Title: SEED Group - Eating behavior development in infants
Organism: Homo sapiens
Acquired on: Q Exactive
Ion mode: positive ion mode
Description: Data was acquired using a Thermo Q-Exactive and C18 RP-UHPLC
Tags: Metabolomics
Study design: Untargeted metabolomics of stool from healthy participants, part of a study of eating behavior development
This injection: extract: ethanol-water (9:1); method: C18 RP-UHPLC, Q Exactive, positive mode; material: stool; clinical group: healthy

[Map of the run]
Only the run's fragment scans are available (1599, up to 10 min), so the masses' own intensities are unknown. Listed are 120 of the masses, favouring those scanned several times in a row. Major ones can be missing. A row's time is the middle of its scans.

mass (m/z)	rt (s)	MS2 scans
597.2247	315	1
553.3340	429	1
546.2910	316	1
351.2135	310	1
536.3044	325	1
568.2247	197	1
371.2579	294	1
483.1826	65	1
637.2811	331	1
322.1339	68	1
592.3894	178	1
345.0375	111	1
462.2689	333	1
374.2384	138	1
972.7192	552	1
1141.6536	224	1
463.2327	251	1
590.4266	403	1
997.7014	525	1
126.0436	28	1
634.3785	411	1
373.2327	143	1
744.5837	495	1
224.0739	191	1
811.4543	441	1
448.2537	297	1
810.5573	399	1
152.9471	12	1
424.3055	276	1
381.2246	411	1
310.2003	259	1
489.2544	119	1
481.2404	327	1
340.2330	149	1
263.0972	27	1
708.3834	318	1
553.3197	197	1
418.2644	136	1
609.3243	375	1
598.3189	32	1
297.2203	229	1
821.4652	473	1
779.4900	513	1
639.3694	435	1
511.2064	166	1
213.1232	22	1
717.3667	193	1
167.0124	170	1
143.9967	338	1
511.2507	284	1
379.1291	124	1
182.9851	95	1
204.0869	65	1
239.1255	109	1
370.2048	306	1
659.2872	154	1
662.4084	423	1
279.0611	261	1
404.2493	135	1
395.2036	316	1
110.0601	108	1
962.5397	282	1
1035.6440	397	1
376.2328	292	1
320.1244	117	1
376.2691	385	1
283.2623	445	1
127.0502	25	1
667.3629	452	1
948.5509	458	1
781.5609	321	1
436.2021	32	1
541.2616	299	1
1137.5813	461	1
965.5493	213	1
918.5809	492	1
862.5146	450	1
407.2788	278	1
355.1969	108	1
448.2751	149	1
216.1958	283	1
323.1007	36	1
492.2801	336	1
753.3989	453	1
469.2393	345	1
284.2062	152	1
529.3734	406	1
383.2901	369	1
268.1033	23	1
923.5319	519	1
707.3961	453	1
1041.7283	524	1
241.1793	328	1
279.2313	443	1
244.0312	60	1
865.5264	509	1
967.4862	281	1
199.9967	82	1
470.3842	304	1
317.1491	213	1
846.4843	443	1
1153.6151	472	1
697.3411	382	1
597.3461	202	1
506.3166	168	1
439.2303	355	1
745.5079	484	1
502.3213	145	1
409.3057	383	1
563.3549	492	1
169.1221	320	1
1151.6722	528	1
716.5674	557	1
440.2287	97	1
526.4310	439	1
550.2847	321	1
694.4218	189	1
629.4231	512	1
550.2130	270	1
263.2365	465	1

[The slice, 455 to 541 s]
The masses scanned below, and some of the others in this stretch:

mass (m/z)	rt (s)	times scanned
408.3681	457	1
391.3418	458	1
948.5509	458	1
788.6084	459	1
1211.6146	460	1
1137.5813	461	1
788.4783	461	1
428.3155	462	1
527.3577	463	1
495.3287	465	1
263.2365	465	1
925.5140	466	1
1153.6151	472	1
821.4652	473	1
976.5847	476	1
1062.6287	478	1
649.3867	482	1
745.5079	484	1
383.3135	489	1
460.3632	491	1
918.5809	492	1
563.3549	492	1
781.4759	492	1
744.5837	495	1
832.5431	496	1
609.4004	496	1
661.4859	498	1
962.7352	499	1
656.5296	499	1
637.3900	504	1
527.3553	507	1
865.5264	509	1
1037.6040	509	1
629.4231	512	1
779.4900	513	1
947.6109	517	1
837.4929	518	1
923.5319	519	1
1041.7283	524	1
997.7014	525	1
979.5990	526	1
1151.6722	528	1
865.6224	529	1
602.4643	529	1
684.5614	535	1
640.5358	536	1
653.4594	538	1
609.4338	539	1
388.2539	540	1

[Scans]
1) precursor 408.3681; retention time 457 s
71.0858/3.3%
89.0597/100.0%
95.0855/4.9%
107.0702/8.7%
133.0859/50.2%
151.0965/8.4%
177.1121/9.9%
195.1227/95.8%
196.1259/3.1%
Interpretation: Ion C22H50NO5+, likely [M+NH4]+ of C22H46O5; structure open. Confidence 0.93. Likely class: Organooxygen compounds.
Annotated peaks: 95.0855 C7H11+ | 107.0702 C4H11O3+ | 151.0965 C6H15O4+ | 195.1227 C8H19O5+
Chance of each structure for C22H46O5 [M+NH4]+: 0.61 2-[2-[2-(2-tetradecoxyethoxy)ethoxy]ethoxy]ethanol, CCCCCCCCCCCCCCOCCOCCOCCOCCO | 0.39 something else

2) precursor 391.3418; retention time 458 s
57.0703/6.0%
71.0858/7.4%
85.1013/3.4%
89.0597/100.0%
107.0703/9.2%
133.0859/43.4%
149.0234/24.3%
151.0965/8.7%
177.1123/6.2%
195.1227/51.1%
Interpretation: Appears at about the same time as scan 1, and the two masses fit one molecule, C22H46O5, as [M+NH4]+ there and [M+H]+ here. Likely 2-[2-[2-(2-tetradecoxyethoxy)ethoxy]ethoxy]ethanol, CCCCCCCCCCCCCCOCCOCCOCCOCCO or a close isomer (C22H46O5, [M+H]+). Confidence 0.71. Likely class: Organooxygen compounds.
Annotated peaks: 57.0703 C4H9+ | 71.0858 C5H11+ | 107.0703 C4H11O3+ | 151.0965 C6H15O4+ | 195.1227 C8H19O5+

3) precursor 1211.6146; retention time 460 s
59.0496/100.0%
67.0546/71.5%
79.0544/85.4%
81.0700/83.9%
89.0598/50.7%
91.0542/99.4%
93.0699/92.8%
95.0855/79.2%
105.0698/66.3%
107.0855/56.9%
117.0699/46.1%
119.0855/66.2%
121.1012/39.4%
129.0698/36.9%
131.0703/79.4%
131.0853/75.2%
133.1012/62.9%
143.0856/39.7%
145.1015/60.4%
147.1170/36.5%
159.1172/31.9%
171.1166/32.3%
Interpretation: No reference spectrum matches. No formula scored well. Fragments with one fitting formula: 171.1166 C13H15+, 159.1172 C12H15+, 147.1170 C11H15+, 145.1015 C11H13+, 143.0856 C11H11+, 131.0853 C10H11+, 131.0703 C6H11O3+, 129.0698 C10H9+, 119.0855 C9H11+, 117.0699 C9H9+, 107.0855 C8H11+, 105.0698 C8H9+, 95.0855 C7H11+, 93.0699 C7H9+, 91.0542 C7H7+, 89.0598 C4H9O2+, 81.0700 C6H9+, 79.0544 C6H7+, 67.0546 C5H7+, 59.0496 C3H7O+.

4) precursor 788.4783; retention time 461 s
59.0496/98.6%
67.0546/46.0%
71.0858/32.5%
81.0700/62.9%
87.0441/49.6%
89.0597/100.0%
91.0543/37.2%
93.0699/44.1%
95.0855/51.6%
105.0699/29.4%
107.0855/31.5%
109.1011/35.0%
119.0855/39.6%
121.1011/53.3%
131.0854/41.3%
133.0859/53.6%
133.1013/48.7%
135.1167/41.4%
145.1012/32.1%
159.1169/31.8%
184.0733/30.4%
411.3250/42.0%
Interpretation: Formula C40H66O14 ([M+NH4]+), rings plus double bonds: 8. No structure assigned.
Annotated peaks: 59.0496 C3H7O+ | 67.0546 C5H7+ | 71.0858 C5H11+ | 81.0700 C6H9+ | 87.0441 C4H7O2+ | 89.0597 C4H9O2+ | 91.0543 C7H7+ | 93.0699 C7H9+ | 95.0855 C7H11+ | 105.0699 C8H9+ | 107.0855 C8H11+ | 109.1011 C8H13+ | 119.0855 C9H11+ | 131.0854 C10H11+ | 135.1167 C10H15+ | 145.1012 C11H13+ | 159.1169 C12H15+ | 411.3250 C28H43O2+

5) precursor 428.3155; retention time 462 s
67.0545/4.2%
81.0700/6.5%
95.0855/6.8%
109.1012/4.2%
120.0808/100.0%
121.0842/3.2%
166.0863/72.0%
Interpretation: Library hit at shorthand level: FA 18:2 amide of phenylalanine | C27H41NO3 | [M+H]+. Class: N-acyl amide.
Annotated peaks: 67.0545 C5H7+ | 81.0700 C6H9+ | 95.0855 C7H11+ | 109.1012 C8H13+ | 120.0808 C8H10N+ | 166.0863 C9H12NO2+

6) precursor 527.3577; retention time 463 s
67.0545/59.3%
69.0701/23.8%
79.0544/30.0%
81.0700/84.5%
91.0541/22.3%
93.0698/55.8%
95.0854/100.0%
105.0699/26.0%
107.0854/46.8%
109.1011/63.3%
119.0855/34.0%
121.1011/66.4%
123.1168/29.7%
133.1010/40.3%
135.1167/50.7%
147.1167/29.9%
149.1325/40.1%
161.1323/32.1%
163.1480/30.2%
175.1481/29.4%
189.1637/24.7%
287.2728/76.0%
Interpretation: Best ion formula, uncertain: C29H51O8+. Confidence 0.55.
Annotated peaks: 67.0545 C5H7+ | 69.0701 C5H9+ | 79.0544 C6H7+ | 81.0700 C6H9+ | 91.0541 C7H7+ | 93.0698 C7H9+ | 95.0854 C7H11+ | 105.0699 C8H9+ | 107.0854 C8H11+ | 109.1011 C8H13+ | 119.0855 C9H11+ | 123.1168 C9H15+ | 135.1167 C10H15+ | 147.1167 C11H15+ | 149.1325 C11H17+ | 161.1323 C12H17+ | 163.1480 C12H19+ | 175.1481 C13H19+ | 189.1637 C14H21+ | 287.2728 C21H35+

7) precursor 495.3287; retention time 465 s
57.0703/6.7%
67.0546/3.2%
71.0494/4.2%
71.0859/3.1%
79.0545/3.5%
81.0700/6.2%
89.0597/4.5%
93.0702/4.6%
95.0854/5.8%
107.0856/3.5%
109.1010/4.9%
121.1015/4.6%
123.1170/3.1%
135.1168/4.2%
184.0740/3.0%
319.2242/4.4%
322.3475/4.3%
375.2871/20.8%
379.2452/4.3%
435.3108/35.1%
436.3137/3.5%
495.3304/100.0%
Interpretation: Ion C26H48NaO7+, likely [M+Na]+ of C26H48O7; structure open. Confidence 0.98.
Annotated peaks: 57.0703 C4H9+ | 67.0546 C5H7+ | 71.0494 C4H7O+ | 71.0859 C5H11+ | 79.0545 C6H7+ | 81.0700 C6H9+ | 93.0702 C7H9+ | 95.0854 C7H11+ | 107.0856 C8H11+ | 109.1010 C8H13+ | 123.1170 C9H15+ | 135.1168 C10H15+ | 319.2242 C18H32NaO3+ | 375.2871 C22H40NaO3+ | 379.2452 C20H36NaO5+ | 435.3108 C26H43O5+ | 495.3304 precursor

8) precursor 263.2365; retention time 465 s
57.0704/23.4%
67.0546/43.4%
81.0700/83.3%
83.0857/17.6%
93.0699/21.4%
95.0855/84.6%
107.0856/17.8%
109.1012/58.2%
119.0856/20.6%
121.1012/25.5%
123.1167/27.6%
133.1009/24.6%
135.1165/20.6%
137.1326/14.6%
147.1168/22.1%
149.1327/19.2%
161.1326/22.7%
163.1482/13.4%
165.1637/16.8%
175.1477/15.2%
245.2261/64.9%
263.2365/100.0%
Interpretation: Ion formula C18H31O+; adduct and structure open. Confidence 1.00. Likely class: Fatty Acyls.
Annotated peaks: 57.0704 C4H9+ | 67.0546 C5H7+ | 81.0700 C6H9+ | 83.0857 C6H11+ | 93.0699 C7H9+ | 95.0855 C7H11+ | 107.0856 C8H11+ | 109.1012 C8H13+ | 119.0856 C9H11+ | 123.1167 C9H15+ | 135.1165 C10H15+ | 137.1326 C10H17+ | 147.1168 C11H15+ | 149.1327 C11H17+ | 161.1326 C12H17+ | 163.1482 C12H19+ | 165.1637 C12H21+ loss of C6H10O | 175.1477 C13H19+ loss of C5H12O | 245.2261 C18H29+ loss of H2O | 263.2365 precursor

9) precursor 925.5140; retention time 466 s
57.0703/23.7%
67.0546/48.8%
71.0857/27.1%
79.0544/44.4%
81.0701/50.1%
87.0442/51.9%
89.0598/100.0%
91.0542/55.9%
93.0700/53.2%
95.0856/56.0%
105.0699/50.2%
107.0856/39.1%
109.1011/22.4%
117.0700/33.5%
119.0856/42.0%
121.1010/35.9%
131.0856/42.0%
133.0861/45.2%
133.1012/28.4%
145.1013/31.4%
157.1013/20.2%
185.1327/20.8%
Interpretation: Formula only (level 4): C48H76O17, [M+H]+.
Annotated peaks: 57.0703 C4H9+ | 67.0546 C5H7+ | 71.0857 C5H11+ | 79.0544 C6H7+ | 81.0701 C6H9+ | 87.0442 C4H7O2+ | 89.0598 C4H9O2+ | 91.0542 C7H7+ | 93.0700 C7H9+ | 95.0856 C7H11+ | 105.0699 C8H9+ | 107.0856 C8H11+ | 109.1011 C8H13+ | 117.0700 C9H9+ | 119.0856 C9H11+ | 131.0856 C10H11+ | 145.1013 C11H13+ | 157.1013 C12H13+ | 185.1327 C14H17+

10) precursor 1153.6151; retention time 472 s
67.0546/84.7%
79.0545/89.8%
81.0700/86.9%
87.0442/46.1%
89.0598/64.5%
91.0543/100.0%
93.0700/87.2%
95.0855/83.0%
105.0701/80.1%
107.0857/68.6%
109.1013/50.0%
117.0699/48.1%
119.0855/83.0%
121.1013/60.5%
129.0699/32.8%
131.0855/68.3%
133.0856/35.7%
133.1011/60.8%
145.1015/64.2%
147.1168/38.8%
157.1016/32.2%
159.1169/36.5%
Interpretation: Formula C59H92O22 ([M+H]+), rings plus double bonds: 14. No structure assigned.
Annotated peaks: 67.0546 C5H7+ | 79.0545 C6H7+ | 81.0700 C6H9+ | 87.0442 C4H7O2+ | 89.0598 C4H9O2+ | 91.0543 C7H7+ | 93.0700 C7H9+ | 95.0855 C7H11+ | 105.0701 C8H9+ | 107.0857 C8H11+ | 109.1013 C8H13+ | 117.0699 C9H9+ | 119.0855 C9H11+ | 129.0699 C10H9+ | 131.0855 C10H11+ | 145.1015 C11H13+ | 147.1168 C11H15+ | 157.1016 C12H13+ | 159.1169 C12H15+

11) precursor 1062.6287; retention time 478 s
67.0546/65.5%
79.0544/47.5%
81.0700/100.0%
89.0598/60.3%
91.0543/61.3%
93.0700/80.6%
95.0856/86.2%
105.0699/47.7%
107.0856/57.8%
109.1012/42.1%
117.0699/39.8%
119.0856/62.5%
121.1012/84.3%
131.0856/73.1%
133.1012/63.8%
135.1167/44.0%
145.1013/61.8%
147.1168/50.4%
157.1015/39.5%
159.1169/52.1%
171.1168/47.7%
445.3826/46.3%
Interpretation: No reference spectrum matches. No formula scored well. Fragments with one fitting formula: 171.1168 C13H15+, 159.1169 C12H15+, 157.1015 C12H13+, 147.1168 C11H15+, 145.1013 C11H13+, 135.1167 C10H15+, 131.0856 C10H11+, 119.0856 C9H11+, 117.0699 C9H9+, 109.1012 C8H13+, 107.0856 C8H11+, 105.0699 C8H9+, 95.0856 C7H11+, 93.0700 C7H9+, 91.0543 C7H7+, 89.0598 C4H9O2+, 81.0700 C6H9+, 79.0544 C6H7+, 67.0546 C5H7+.

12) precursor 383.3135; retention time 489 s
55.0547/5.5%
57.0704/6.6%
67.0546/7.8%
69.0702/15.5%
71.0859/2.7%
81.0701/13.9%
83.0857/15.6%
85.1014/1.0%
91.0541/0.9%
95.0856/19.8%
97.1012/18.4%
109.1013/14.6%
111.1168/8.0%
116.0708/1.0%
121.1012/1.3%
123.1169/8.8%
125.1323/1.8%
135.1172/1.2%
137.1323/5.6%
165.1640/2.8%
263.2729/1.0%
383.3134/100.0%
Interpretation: Ion formula C23H43O4+; adduct and structure open. Confidence 1.00.
Annotated peaks: 55.0547 C4H7+ | 57.0704 C4H9+ | 67.0546 C5H7+ | 69.0702 C5H9+ | 71.0859 C5H11+ | 81.0701 C6H9+ | 83.0857 C6H11+ | 85.1014 C6H13+ | 91.0541 C7H7+ | 95.0856 C7H11+ | 97.1012 C7H13+ | 109.1013 C8H13+ | 111.1168 C8H15+ | 123.1169 C9H15+ | 125.1323 C9H17+ | 135.1172 C10H15+ | 137.1323 C10H17+ | 165.1640 C12H21+ | 263.2729 C19H35+ | 383.3134 precursor

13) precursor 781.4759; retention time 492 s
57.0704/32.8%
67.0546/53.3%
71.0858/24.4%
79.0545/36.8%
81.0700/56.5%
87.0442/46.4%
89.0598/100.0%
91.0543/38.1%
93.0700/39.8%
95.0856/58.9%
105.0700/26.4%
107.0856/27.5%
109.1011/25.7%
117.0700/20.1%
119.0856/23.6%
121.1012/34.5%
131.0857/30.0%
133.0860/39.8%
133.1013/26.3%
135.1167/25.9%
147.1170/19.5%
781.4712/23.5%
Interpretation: Level 4: C42H69O13+.
Annotated peaks: 57.0704 C4H9+ | 67.0546 C5H7+ | 71.0858 C5H11+ | 79.0545 C6H7+ | 81.0700 C6H9+ | 87.0442 C4H7O2+ | 89.0598 C4H9O2+ | 91.0543 C7H7+ | 93.0700 C7H9+ | 95.0856 C7H11+ | 105.0700 C8H9+ | 107.0856 C8H11+ | 109.1011 C8H13+ | 117.0700 C9H9+ | 119.0856 C9H11+ | 131.0857 C10H11+ | 135.1167 C10H15+ | 147.1170 C11H15+ | 781.4712 precursor

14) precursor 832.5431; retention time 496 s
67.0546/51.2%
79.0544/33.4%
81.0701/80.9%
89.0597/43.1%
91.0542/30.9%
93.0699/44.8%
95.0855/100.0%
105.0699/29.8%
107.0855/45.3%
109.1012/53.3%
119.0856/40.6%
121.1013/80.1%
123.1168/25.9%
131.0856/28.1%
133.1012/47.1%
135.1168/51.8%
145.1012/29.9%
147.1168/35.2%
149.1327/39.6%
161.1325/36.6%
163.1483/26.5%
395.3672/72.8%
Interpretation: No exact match. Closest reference: 26-(Hexopyranosyloxy)-1,21-dihydroxy-9,19-cyclolanost-24-en-3-yl hexopyranoside, CC(=CCCC(CO)C1CCC2(C)C3CCC4C(C)(C)C(OC5OC(CO)C(O)C(O)C5O)CC(O)C45CC35CCC12C)COC1OC(CO)C(O)C(O)C1O ([M+NH4]+ 816.5104), shifted by +16.0313 (+CH4). That gives C43H74O14 ([M+NH4]+). The formula is firmer than the structure.
Annotated peaks: 67.0546 C5H7+ | 79.0544 C6H7+ | 81.0701 C6H9+ | 91.0542 C7H7+ | 93.0699 C7H9+ | 95.0855 C7H11+ | 105.0699 C8H9+ | 107.0855 C8H11+ | 109.1012 C8H13+ | 119.0856 C9H11+ | 123.1168 C9H15+ | 131.0856 C10H11+ | 135.1168 C10H15+ | 145.1012 C11H13+ | 147.1168 C11H15+ | 149.1327 C11H17+ | 161.1325 C12H17+ | 163.1483 C12H19+

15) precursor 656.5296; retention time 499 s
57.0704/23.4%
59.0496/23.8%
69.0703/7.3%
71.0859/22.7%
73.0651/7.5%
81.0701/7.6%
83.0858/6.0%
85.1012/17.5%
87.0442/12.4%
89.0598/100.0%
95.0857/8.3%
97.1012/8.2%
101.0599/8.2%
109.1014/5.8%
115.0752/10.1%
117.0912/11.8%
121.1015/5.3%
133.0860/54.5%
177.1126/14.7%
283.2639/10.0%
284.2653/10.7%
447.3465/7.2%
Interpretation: Ion C34H74NO10+, likely [M+NH4]+ of C34H70O10; structure open. Confidence 0.97.
Annotated peaks: 57.0704 C4H9+ | 59.0496 C3H7O+ | 69.0703 C5H9+ | 71.0859 C5H11+ | 73.0651 C4H9O+ | 81.0701 C6H9+ | 83.0858 C6H11+ | 85.1012 C6H13+ | 87.0442 C4H7O2+ | 95.0857 C7H11+ | 97.1012 C7H13+ | 101.0599 C5H9O2+ | 109.1014 C8H13+ | 115.0752 C6H11O2+ | 117.0912 C6H13O2+ | 283.2639 C18H35O2+
Chance of each structure for C34H70O10 [M+NH4]+: 0.43 CCCCCCCCCCCCCCCCOCCOCCOCCOCCOCCOCCOCCOCCOCCO | 0.04 CCCCCCCCCCCCCCOCC(C)OCC(C)OCCOCCOCCOCCOCCOCCOCCO | 0.53 something else

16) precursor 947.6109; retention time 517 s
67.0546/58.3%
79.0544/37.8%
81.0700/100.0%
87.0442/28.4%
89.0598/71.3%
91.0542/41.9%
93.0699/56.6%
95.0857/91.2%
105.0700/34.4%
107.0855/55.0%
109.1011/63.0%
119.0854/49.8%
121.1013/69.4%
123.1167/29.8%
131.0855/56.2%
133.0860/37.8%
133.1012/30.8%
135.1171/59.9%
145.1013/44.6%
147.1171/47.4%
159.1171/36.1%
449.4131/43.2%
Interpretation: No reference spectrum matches. No formula scored well. Fragments with one fitting formula: 159.1171 C12H15+, 147.1171 C11H15+, 145.1013 C11H13+, 135.1171 C10H15+, 131.0855 C10H11+, 123.1167 C9H15+, 119.0854 C9H11+, 109.1011 C8H13+, 107.0855 C8H11+, 105.0700 C8H9+, 95.0857 C7H11+, 93.0699 C7H9+, 91.0542 C7H7+, 89.0598 C4H9O2+, 87.0442 C4H7O2+, 81.0700 C6H9+, 79.0544 C6H7+, 67.0546 C5H7+.

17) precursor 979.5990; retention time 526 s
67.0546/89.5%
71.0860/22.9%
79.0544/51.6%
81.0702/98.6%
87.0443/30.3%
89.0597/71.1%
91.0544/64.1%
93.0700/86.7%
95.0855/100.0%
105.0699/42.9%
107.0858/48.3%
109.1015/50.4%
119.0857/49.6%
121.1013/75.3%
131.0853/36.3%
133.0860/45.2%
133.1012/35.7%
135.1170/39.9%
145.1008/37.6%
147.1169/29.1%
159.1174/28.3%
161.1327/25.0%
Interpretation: Best formula C48H86N2O18 as [M+H]+; not identified further.
Annotated peaks: 67.0546 C5H7+ | 71.0860 C5H11+ | 79.0544 C6H7+ | 81.0702 C6H9+ | 87.0443 C4H7O2+ | 89.0597 C4H9O2+ | 91.0544 C7H7+ | 93.0700 C7H9+ | 95.0855 C7H11+ | 105.0699 C8H9+ | 107.0858 C8H11+ | 109.1015 C8H13+ | 119.0857 C9H11+ | 131.0853 C10H11+ | 135.1170 C10H15+ | 145.1008 C11H13+ | 147.1169 C11H15+ | 159.1174 C12H15+ | 161.1327 C12H17+

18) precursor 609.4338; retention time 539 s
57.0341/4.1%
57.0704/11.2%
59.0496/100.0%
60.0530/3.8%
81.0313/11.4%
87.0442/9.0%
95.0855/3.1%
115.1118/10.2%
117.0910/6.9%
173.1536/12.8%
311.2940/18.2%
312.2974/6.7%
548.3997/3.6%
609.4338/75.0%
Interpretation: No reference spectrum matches. Ranked ion formulas (unconfirmed): C33H62NaO8+, score 0.27; C35H61O8+, score 0.20. Fragments with one fitting formula: 173.1536 C10H21O2+, 117.0910 C6H13O2+, 115.1118 C7H15O+, 87.0442 C4H7O2+, 59.0496 C3H7O+, 57.0704 C4H9+.

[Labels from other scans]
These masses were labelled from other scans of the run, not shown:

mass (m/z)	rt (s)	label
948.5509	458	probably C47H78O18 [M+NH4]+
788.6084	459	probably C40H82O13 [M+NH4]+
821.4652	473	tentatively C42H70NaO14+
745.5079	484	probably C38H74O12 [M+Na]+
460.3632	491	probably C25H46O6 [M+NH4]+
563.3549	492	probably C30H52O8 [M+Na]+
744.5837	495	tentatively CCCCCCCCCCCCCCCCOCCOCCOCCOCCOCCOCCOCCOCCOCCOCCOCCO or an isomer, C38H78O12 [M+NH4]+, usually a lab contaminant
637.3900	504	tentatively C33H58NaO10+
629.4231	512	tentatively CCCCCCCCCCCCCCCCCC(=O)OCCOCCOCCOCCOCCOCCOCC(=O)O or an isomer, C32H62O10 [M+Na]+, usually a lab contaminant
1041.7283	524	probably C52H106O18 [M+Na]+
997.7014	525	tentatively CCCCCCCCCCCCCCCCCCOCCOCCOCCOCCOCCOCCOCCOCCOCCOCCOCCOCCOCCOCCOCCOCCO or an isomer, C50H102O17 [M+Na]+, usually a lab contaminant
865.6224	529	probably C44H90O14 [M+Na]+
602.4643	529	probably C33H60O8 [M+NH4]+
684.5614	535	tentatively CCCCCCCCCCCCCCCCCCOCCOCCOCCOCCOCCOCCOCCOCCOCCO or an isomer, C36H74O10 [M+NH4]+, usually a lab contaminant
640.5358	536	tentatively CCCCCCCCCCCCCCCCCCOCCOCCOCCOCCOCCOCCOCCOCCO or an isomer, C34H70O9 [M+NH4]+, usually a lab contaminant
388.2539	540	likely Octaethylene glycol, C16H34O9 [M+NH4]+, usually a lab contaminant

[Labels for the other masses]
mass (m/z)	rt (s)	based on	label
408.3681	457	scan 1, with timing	probably [M+NH4]+ of the molecule that gives 391.3418 (C22H46O5), usually a lab contaminant
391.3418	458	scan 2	likely 2-[2-[2-(2-tetradecoxyethoxy)ethoxy]ethoxy]ethanol or an isomer, C22H46O5 [M+H]+, usually a lab contaminant
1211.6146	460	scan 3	not assigned
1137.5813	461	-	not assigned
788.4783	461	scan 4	probably C40H66O14 [M+NH4]+
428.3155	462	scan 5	putatively FA 18:2 amide of phenylalanine, C27H41NO3 [M+H]+
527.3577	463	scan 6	tentatively C29H51O8+
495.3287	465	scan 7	probably C26H48O7 [M+Na]+
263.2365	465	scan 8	C18H31O+
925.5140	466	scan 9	probably C48H76O17 [M+H]+
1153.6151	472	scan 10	probably C59H92O22 [M+H]+
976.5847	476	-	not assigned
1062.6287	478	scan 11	not assigned
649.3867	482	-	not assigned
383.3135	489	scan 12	C23H43O4+
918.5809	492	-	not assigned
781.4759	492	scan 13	C42H69O13+
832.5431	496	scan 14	probably C43H74O14 [M+NH4]+
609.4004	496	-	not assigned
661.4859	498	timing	probably [M+Na]+ of the molecule that gives 656.5296 (C34H70O10)
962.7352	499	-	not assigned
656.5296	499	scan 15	probably C34H70O10 [M+NH4]+
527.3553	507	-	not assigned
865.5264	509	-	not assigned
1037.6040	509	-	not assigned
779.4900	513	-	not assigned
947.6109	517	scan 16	not assigned
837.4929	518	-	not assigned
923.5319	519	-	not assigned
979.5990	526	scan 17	probably C48H86N2O18 [M+H]+
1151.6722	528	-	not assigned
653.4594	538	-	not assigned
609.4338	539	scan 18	not assigned

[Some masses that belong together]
- At 458 s, 2 masses probably come from one molecule, likely 2-[2-[2-(2-tetradecoxyethoxy)ethoxy]ethoxy]ethanol or an isomer (C22H46O5), usually a lab contaminant: 391.3418 [M+H]+ and 408.3681 [M+NH4]+.
- At 499 s, 2 masses probably come from one molecule, C34H70O10: 656.5296 [M+NH4]+ and 661.4859 [M+Na]+.